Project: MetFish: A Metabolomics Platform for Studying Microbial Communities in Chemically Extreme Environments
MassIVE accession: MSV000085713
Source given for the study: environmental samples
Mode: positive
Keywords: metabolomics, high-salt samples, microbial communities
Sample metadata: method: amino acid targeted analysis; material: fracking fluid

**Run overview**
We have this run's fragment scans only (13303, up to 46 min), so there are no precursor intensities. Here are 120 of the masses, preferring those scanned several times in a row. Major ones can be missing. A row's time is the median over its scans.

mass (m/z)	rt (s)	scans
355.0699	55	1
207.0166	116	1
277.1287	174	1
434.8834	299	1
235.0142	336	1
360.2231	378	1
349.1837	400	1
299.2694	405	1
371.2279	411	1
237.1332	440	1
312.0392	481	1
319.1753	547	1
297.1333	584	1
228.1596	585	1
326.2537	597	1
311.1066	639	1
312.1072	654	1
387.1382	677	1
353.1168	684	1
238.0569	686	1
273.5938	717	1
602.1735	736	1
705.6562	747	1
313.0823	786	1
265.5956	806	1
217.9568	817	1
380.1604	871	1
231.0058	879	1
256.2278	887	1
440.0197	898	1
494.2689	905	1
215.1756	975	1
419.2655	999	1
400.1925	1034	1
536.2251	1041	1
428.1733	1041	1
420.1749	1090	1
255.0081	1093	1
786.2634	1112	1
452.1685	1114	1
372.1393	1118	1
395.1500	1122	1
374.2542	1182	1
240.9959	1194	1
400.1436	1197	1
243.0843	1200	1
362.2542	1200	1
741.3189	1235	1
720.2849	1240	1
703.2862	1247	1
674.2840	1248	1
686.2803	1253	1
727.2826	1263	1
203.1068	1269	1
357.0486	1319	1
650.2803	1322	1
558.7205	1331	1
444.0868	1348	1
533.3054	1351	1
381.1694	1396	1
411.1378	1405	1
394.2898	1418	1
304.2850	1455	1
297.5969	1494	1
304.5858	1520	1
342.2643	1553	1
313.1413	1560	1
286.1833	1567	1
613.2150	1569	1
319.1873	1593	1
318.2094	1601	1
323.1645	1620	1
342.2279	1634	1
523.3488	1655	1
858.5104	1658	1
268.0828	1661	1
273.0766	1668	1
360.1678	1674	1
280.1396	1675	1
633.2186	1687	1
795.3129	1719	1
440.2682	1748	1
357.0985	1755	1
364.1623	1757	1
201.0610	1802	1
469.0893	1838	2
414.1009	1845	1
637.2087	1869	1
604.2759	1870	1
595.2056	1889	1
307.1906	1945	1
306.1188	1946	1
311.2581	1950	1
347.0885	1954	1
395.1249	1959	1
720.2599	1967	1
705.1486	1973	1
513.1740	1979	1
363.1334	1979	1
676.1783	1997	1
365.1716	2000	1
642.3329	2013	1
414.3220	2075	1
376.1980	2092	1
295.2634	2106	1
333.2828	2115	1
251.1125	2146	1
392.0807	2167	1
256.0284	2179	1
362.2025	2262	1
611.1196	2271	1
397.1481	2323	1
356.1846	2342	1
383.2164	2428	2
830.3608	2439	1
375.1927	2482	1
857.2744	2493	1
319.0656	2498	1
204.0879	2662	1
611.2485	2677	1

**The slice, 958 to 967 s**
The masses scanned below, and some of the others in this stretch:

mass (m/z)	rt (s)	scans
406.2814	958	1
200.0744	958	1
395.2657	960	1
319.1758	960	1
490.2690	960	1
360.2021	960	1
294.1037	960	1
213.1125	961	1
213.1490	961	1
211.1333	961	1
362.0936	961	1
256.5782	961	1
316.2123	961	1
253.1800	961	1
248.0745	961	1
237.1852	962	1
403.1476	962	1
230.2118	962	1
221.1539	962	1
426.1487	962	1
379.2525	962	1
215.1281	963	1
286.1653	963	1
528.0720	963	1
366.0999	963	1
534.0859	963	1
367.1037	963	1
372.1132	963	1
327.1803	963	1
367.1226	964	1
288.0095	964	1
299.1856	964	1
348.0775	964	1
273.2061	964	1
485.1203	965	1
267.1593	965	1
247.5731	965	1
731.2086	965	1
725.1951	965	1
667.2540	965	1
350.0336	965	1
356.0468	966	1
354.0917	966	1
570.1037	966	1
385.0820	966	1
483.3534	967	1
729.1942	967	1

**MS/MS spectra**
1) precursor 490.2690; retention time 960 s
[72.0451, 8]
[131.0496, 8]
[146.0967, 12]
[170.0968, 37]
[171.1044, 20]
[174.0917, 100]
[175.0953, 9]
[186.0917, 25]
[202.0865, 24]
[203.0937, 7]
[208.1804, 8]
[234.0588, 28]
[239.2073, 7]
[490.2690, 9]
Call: Small ions: 146.0967 C10H12N+, 72.0451 C3H6NO+.

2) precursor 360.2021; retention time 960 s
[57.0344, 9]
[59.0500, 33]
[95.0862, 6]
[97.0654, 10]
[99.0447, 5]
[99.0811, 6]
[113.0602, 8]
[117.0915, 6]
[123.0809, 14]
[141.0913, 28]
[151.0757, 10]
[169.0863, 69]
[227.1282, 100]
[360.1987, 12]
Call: Candidate ion formulas, none certain: C17H30NO7+, score 0.88. Top candidate: [M+NH4]+ of C17H26O7. If C17H30NO7+: peaks explained: 227.1282 C12H19O4+, 169.0863 C9H13O3+, 151.0757 C9H11O2+, 141.0913 C8H13O2+, 123.0809 C8H11O+, 117.0915 C6H13O2+, 113.0602 C6H9O2+, 99.0811 C6H11O+, 99.0447 C5H7O2+, 97.0654 C6H9O+, 95.0862 C7H11+, 59.0500 C3H7O+, 57.0344 C3H5O+.

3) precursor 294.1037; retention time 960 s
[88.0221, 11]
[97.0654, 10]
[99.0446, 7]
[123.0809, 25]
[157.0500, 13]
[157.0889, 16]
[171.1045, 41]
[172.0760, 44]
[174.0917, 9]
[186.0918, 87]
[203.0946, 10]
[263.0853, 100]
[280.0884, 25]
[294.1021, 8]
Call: No confident match or formula.

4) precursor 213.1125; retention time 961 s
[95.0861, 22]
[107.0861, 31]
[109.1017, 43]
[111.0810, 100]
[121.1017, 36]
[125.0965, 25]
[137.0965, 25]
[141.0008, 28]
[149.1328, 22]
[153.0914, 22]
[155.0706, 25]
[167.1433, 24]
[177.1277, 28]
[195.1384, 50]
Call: Ion formula C11H17O4+; adduct and structure open. Confidence 0.99.
Peak assignments: 155.0706 = C8H11O3+ | 153.0914 = C9H13O2+ | 137.0965 = C9H13O+ | 125.0965 = C8H13O+ | 121.1017 = C9H13+ | 111.0810 = C7H11O+ | 109.1017 = C8H13+ | 107.0861 = C8H11+ | 95.0861 = C7H11+

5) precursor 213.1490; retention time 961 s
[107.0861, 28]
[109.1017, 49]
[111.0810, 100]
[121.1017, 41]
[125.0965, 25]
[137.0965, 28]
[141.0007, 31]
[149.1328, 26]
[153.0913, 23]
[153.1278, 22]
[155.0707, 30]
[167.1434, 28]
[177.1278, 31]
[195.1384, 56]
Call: Ion formula C12H21O3+; adduct and structure open. Confidence 1.00.
Peak assignments: 195.1384 = C12H19O2+ | 177.1278 = C12H17O+ | 167.1434 = C11H19O+ | 155.0707 = C8H11O3+ | 153.1278 = C10H17O+ | 153.0913 = C9H13O2+ | 149.1328 = C11H17+ | 137.0965 = C9H13O+ | 125.0965 = C8H13O+ | 121.1017 = C9H13+ | 111.0810 = C7H11O+ | 109.1017 = C8H13+ | 107.0861 = C8H11+

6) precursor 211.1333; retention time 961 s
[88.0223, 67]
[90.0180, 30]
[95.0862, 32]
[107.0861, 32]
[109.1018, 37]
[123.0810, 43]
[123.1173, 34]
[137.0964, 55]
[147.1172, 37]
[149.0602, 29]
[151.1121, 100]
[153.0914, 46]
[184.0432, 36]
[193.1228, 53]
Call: Likely formula C12H18O3 ([M+H]+, ion C12H19O3+). Confidence 0.92.
Peak assignments: 193.1228 = C12H17O2+ | 153.0914 = C9H13O2+ | 151.1121 = C10H15O+ | 149.0602 = C9H9O2+ | 147.1172 = C11H15+ | 137.0964 = C9H13O+ | 123.1173 = C9H15+ | 123.0810 = C8H11O+ | 109.1018 = C8H13+ | 107.0861 = C8H11+ | 95.0862 = C7H11+

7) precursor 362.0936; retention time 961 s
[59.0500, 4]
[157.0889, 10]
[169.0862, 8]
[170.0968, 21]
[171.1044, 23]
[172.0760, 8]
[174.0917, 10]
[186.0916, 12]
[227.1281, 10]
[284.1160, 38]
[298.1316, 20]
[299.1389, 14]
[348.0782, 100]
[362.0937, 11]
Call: Best ion formula, uncertain: C15H16N5O4S+. Confidence 0.55.
Candidates for C15H15N5O4S [M+H]+, with the chance of each: 0.10 CN(C)c1cccc2c(S(=O)(=O)Nc3n[nH]c(C(=O)O)n3)cccc12 (in silico) | 0.90 something else
Peak assignments: 362.0937 = C15H16N5O4S+ (precursor) | 348.0782 = C14H14N5O4S+ | 298.1316 = C15H16N5O2+ | 284.1160 = C14H14N5O2+ | 186.0916 = C12H12NO+ | 172.0760 = C11H10NO+ | 169.0862 = C9H13O3+ | 157.0889 = C11H11N+•

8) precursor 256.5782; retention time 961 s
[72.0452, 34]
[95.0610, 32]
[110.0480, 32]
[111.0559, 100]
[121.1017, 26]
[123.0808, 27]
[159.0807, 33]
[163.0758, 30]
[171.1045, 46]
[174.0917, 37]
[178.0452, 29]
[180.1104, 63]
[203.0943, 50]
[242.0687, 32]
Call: No confident match or formula.

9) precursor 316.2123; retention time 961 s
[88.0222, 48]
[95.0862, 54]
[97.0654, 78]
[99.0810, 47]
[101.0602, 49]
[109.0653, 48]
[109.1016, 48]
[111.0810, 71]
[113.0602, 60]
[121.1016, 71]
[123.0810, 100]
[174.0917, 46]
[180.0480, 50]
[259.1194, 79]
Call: Ion formula C16H30NO5+; adduct and structure open. Confidence 0.93.
Peak assignments: 123.0810 = C8H11O+ | 121.1016 = C9H13+ | 113.0602 = C6H9O2+ | 111.0810 = C7H11O+ | 109.1016 = C8H13+ | 109.0653 = C7H9O+ | 101.0602 = C5H9O2+ | 99.0810 = C6H11O+ | 97.0654 = C6H9O+ | 95.0862 = C7H11+

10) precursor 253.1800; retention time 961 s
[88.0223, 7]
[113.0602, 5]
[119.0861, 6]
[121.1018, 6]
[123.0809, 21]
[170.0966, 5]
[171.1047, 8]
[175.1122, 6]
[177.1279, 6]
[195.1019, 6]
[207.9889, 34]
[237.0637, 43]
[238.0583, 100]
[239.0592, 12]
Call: Likely formula C15H24O3 ([M+H]+, ion C15H25O3+).

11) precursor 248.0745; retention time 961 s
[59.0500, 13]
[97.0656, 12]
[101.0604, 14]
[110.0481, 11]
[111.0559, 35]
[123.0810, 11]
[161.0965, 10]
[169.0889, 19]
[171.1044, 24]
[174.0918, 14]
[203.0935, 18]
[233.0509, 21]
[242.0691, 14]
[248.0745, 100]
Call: Likely formula C13H13NO2S ([M+H]+, ion C13H14NO2S+). A better scan would help confirm this. Confidence 0.79.
Peak assignments: 248.0745 = C13H14NO2S+ (precursor) | 233.0509 = C12H11NO2S+• | 169.0889 = C12H11N+• | 161.0965 = C11H13O+ | 123.0810 = C8H11O+ | 101.0604 = C5H9O2+ | 97.0656 = C6H9O+ | 59.0500 = C3H7O+

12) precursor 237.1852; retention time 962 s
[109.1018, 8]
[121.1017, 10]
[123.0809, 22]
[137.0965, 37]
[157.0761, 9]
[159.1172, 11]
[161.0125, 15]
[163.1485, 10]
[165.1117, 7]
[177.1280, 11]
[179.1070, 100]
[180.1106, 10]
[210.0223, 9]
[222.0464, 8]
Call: Ion formula C15H25O2+; adduct and structure open. Confidence 0.99.
Peak assignments: 179.1070 = C11H15O2+ | 177.1280 = C12H17O+ | 163.1485 = C12H19+ | 159.1172 = C12H15+ | 137.0965 = C9H13O+ | 123.0809 = C8H11O+ | 121.1017 = C9H13+ | 109.1018 = C8H13+

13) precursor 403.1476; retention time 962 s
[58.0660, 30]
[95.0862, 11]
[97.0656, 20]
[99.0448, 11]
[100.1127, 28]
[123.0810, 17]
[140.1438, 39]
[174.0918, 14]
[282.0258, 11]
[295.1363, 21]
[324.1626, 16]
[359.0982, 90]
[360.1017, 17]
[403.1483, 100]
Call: Small ions: 140.1438 C9H18N+, 123.0810 C8H11O+, 100.1127 C6H14N+, 99.0448 C5H7O2+, 97.0656 C6H9O+, 95.0862 C7H11+, 58.0660 C3H8N+. Candidate ion formulas, none certain: C24H23N2O2S+, score 0.35; C16H27N4O4S2+, score 0.13.

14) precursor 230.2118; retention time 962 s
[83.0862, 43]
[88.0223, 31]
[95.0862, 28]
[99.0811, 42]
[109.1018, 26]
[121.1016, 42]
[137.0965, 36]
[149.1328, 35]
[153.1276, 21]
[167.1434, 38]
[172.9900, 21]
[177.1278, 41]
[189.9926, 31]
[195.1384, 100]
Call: Ion formula C13H28NO2+; adduct and structure open. Confidence 0.93.
Peak assignments: 167.1434 = C11H19O+ | 153.1276 = C10H17O+ | 149.1328 = C11H17+ | 121.1016 = C9H13+ | 109.1018 = C8H13+ | 99.0811 = C6H11O+ | 95.0862 = C7H11+ | 83.0862 = C6H11+

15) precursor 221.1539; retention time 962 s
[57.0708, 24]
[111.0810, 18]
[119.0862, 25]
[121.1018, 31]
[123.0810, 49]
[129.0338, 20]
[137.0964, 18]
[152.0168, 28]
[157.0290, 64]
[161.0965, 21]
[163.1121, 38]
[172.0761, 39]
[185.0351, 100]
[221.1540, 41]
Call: Ion formula C14H21O2+; adduct and structure open. Confidence 1.00.
Peak assignments: 221.1540 = C14H21O2+ (precursor) | 163.1121 = C11H15O+ | 161.0965 = C11H13O+ | 137.0964 = C9H13O+ | 123.0810 = C8H11O+ | 121.1018 = C9H13+ | 119.0862 = C9H11+ | 111.0810 = C7H11O+ | 57.0708 = C4H9+

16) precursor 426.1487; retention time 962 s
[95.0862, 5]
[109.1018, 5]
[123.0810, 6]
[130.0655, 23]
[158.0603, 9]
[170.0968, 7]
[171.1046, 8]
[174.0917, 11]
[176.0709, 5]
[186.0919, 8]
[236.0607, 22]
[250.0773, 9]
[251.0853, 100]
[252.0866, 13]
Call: Likely formula C22H23N3O4S ([M+H]+, ion C22H24N3O4S+). Confidence 0.83.
Peak assignments: 251.0853 = C12H15N2O2S+ | 186.0919 = C12H12NO+ | 176.0709 = C10H10NO2+ | 158.0603 = C10H8NO+ | 130.0655 = C9H8N+ | 123.0810 = C8H11O+ | 109.1018 = C8H13+ | 95.0862 = C7H11+

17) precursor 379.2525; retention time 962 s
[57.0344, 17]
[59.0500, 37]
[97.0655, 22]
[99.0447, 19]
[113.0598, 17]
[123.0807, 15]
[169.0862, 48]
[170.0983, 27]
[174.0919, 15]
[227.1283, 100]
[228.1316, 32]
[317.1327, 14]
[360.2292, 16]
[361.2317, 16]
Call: Small ions: 99.0447 C5H7O2+, 97.0655 C6H9O+, 59.0500 C3H7O+, 57.0344 C3H5O+.

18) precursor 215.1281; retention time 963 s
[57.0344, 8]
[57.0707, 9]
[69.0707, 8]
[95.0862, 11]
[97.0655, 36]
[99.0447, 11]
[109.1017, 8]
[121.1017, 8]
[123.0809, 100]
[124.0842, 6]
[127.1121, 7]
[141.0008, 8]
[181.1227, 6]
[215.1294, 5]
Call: Likely formula C11H18O4 ([M+H]+, ion C11H19O4+). Confidence 0.89.
Peak assignments: 215.1294 = C11H19O4+ (precursor) | 127.1121 = C8H15O+ | 123.0809 = C8H11O+ | 121.1017 = C9H13+ | 109.1017 = C8H13+ | 99.0447 = C5H7O2+ | 97.0655 = C6H9O+ | 95.0862 = C7H11+ | 69.0707 = C5H9+ | 57.0707 = C4H9+ | 57.0344 = C3H5O+

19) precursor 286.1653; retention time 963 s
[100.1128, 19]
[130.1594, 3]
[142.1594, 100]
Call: Candidate ion formulas, none certain: C14H24NO5+, score 0.86. Top candidate: [M+H]+ of C14H23NO5. If C14H24NO5+: fragment formulas: 142.1594 C9H20N+, 100.1128 C6H14N+.

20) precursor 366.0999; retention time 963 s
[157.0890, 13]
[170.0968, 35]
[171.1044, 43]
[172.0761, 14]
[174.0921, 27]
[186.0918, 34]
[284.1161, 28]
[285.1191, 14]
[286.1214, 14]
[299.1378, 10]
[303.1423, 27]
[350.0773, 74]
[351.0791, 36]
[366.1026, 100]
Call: Reads as metal adduct ion. Confidence 0.52.

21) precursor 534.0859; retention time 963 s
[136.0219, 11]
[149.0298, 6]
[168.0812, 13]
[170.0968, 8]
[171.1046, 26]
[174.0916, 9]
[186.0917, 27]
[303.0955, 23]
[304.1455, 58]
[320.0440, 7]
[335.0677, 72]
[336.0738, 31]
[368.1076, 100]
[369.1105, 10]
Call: Candidate ion formulas, none certain: C19H24N3O11S2+, score 0.10.

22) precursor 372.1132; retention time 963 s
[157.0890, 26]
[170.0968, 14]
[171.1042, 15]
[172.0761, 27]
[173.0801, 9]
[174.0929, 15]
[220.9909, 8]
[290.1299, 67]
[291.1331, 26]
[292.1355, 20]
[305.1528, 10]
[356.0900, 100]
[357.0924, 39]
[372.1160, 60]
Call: No confident match or formula.

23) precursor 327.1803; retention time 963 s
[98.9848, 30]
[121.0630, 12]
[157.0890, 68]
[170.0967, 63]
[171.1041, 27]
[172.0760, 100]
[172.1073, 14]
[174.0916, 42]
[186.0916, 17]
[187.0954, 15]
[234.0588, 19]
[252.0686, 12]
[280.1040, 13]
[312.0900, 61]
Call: No annotation.

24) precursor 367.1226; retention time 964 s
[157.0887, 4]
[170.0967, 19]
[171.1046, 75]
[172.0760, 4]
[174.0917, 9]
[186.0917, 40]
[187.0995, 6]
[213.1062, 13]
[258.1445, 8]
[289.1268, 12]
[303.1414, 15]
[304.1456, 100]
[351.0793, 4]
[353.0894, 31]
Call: Candidate ion formulas, none certain: C19H19N4O2S+, score 0.26.

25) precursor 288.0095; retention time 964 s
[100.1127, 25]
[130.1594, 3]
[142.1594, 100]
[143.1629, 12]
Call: No confident match or formula.

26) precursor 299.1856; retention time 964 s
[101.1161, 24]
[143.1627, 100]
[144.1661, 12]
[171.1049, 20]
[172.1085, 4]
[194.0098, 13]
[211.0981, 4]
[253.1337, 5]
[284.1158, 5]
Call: Best ion formula, uncertain: C16H27O5+. This ion alone may not settle the call. Some main peaks are unassigned, so the spectrum may be mixed.

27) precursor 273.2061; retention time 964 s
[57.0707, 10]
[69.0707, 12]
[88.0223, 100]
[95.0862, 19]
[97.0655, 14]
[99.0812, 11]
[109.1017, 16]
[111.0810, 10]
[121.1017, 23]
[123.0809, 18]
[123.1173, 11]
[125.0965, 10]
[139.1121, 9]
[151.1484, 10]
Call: Best ion formula, uncertain: C15H29O4+. Confidence 0.57.
Peak assignments: 151.1484 = C11H19+ | 139.1121 = C9H15O+ | 125.0965 = C8H13O+ | 123.1173 = C9H15+ | 123.0809 = C8H11O+ | 121.1017 = C9H13+ | 111.0810 = C7H11O+ | 109.1017 = C8H13+ | 99.0812 = C6H11O+ | 97.0655 = C6H9O+ | 95.0862 = C7H11+ | 69.0707 = C5H9+ | 57.0707 = C4H9+

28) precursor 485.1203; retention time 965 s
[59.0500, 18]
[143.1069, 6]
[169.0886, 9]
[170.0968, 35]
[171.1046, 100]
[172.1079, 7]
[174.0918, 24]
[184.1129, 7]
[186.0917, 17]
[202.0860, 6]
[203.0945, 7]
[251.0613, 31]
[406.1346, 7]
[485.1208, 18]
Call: Best ion formula, uncertain: C24H25N2O5S2+. Confidence 0.53.
Peak assignments: 485.1208 = C24H25N2O5S2+ (precursor) | 186.0917 = C12H12NO+ | 184.1129 = C13H14N+ | 143.1069 = C8H15O2+ | 59.0500 = C3H7O+

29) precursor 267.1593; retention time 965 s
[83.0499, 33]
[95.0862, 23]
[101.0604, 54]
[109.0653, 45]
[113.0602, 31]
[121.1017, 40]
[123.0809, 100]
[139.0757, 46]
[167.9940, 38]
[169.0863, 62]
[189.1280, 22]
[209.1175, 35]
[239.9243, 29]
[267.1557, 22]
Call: Ion formula C15H23O4+; adduct and structure open. Confidence 0.99.
Peak assignments: 209.1175 = C12H17O3+ | 189.1280 = C13H17O+ | 169.0863 = C9H13O3+ | 139.0757 = C8H11O2+ | 123.0809 = C8H11O+ | 121.1017 = C9H13+ | 113.0602 = C6H9O2+ | 109.0653 = C7H9O+ | 101.0604 = C5H9O2+ | 95.0862 = C7H11+ | 83.0499 = C5H7O+

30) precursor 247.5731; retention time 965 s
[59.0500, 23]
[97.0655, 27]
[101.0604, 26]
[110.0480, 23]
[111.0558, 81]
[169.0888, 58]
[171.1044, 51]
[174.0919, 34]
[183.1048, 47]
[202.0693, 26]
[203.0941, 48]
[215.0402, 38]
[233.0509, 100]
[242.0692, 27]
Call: Unassigned.

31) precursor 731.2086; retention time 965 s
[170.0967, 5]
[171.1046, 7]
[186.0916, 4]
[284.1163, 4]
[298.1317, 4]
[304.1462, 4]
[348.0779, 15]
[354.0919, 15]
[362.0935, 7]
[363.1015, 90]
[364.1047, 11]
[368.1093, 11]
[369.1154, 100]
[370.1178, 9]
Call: Candidate ion formulas, none certain: C37H35N2O14+, score 0.15.

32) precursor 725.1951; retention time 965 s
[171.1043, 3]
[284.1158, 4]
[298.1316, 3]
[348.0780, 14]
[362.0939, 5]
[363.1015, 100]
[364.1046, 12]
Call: Best ion formula, uncertain: C34H37N4O10S2+. This ion alone may not settle the call. Confidence 0.52.
Peak assignments: 362.0939 = C23H12N3O2+

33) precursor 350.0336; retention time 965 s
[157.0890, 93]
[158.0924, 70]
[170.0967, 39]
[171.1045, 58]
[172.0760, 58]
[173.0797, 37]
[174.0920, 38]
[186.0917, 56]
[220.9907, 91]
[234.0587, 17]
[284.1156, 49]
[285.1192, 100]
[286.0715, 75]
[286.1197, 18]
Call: Losses from the precursor: C5H7NO3 to 220.9907.

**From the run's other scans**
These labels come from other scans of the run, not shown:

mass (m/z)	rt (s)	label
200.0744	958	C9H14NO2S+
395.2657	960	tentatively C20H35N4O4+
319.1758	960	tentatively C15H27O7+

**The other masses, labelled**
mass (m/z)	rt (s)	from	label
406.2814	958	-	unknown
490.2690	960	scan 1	unknown
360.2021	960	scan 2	unknown
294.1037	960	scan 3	unknown
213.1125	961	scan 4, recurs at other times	C11H17O4+ (perhaps background, or a peak's tail)
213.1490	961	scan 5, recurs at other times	C12H21O3+ (perhaps background, or a peak's tail)
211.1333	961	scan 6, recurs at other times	probably C12H18O3 [M+H]+ (perhaps background, or a peak's tail)
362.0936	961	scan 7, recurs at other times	tentatively C15H16N5O4S+ (perhaps background, or a peak's tail)
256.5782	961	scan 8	unknown
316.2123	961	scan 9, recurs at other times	C16H30NO5+ (perhaps background, or a peak's tail)
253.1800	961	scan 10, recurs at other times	probably C15H24O3 [M+H]+ (perhaps background, or a peak's tail)
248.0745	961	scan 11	probably C13H13NO2S [M+H]+
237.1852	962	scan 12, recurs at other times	C15H25O2+ (perhaps background, or a peak's tail)
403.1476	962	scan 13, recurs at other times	unknown (perhaps background, or a peak's tail)
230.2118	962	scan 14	C13H28NO2+
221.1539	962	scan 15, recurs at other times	C14H21O2+ (perhaps background, or a peak's tail)
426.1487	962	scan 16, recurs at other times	probably C22H23N3O4S [M+H]+ (perhaps background, or a peak's tail)
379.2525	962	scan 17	unknown
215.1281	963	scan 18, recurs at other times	probably C11H18O4 [M+H]+ (perhaps background, or a peak's tail)
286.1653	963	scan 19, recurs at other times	unknown (perhaps background, or a peak's tail)
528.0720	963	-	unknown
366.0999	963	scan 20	probably a metal adduct ion
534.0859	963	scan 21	unknown
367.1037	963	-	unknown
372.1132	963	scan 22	unknown
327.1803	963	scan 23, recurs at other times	unknown (perhaps background, or a peak's tail)
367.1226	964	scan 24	unknown
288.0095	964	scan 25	unknown
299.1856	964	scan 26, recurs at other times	tentatively C16H27O5+ (the spectrum may be mixed) (perhaps background, or a peak's tail)
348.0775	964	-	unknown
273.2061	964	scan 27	tentatively C15H29O4+
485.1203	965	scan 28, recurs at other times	tentatively C24H25N2O5S2+ (perhaps background, or a peak's tail)
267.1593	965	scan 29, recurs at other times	C15H23O4+ (perhaps background, or a peak's tail)
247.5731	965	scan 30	unknown
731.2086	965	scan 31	unknown
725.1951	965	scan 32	tentatively C34H37N4O10S2+
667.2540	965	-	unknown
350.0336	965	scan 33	unknown
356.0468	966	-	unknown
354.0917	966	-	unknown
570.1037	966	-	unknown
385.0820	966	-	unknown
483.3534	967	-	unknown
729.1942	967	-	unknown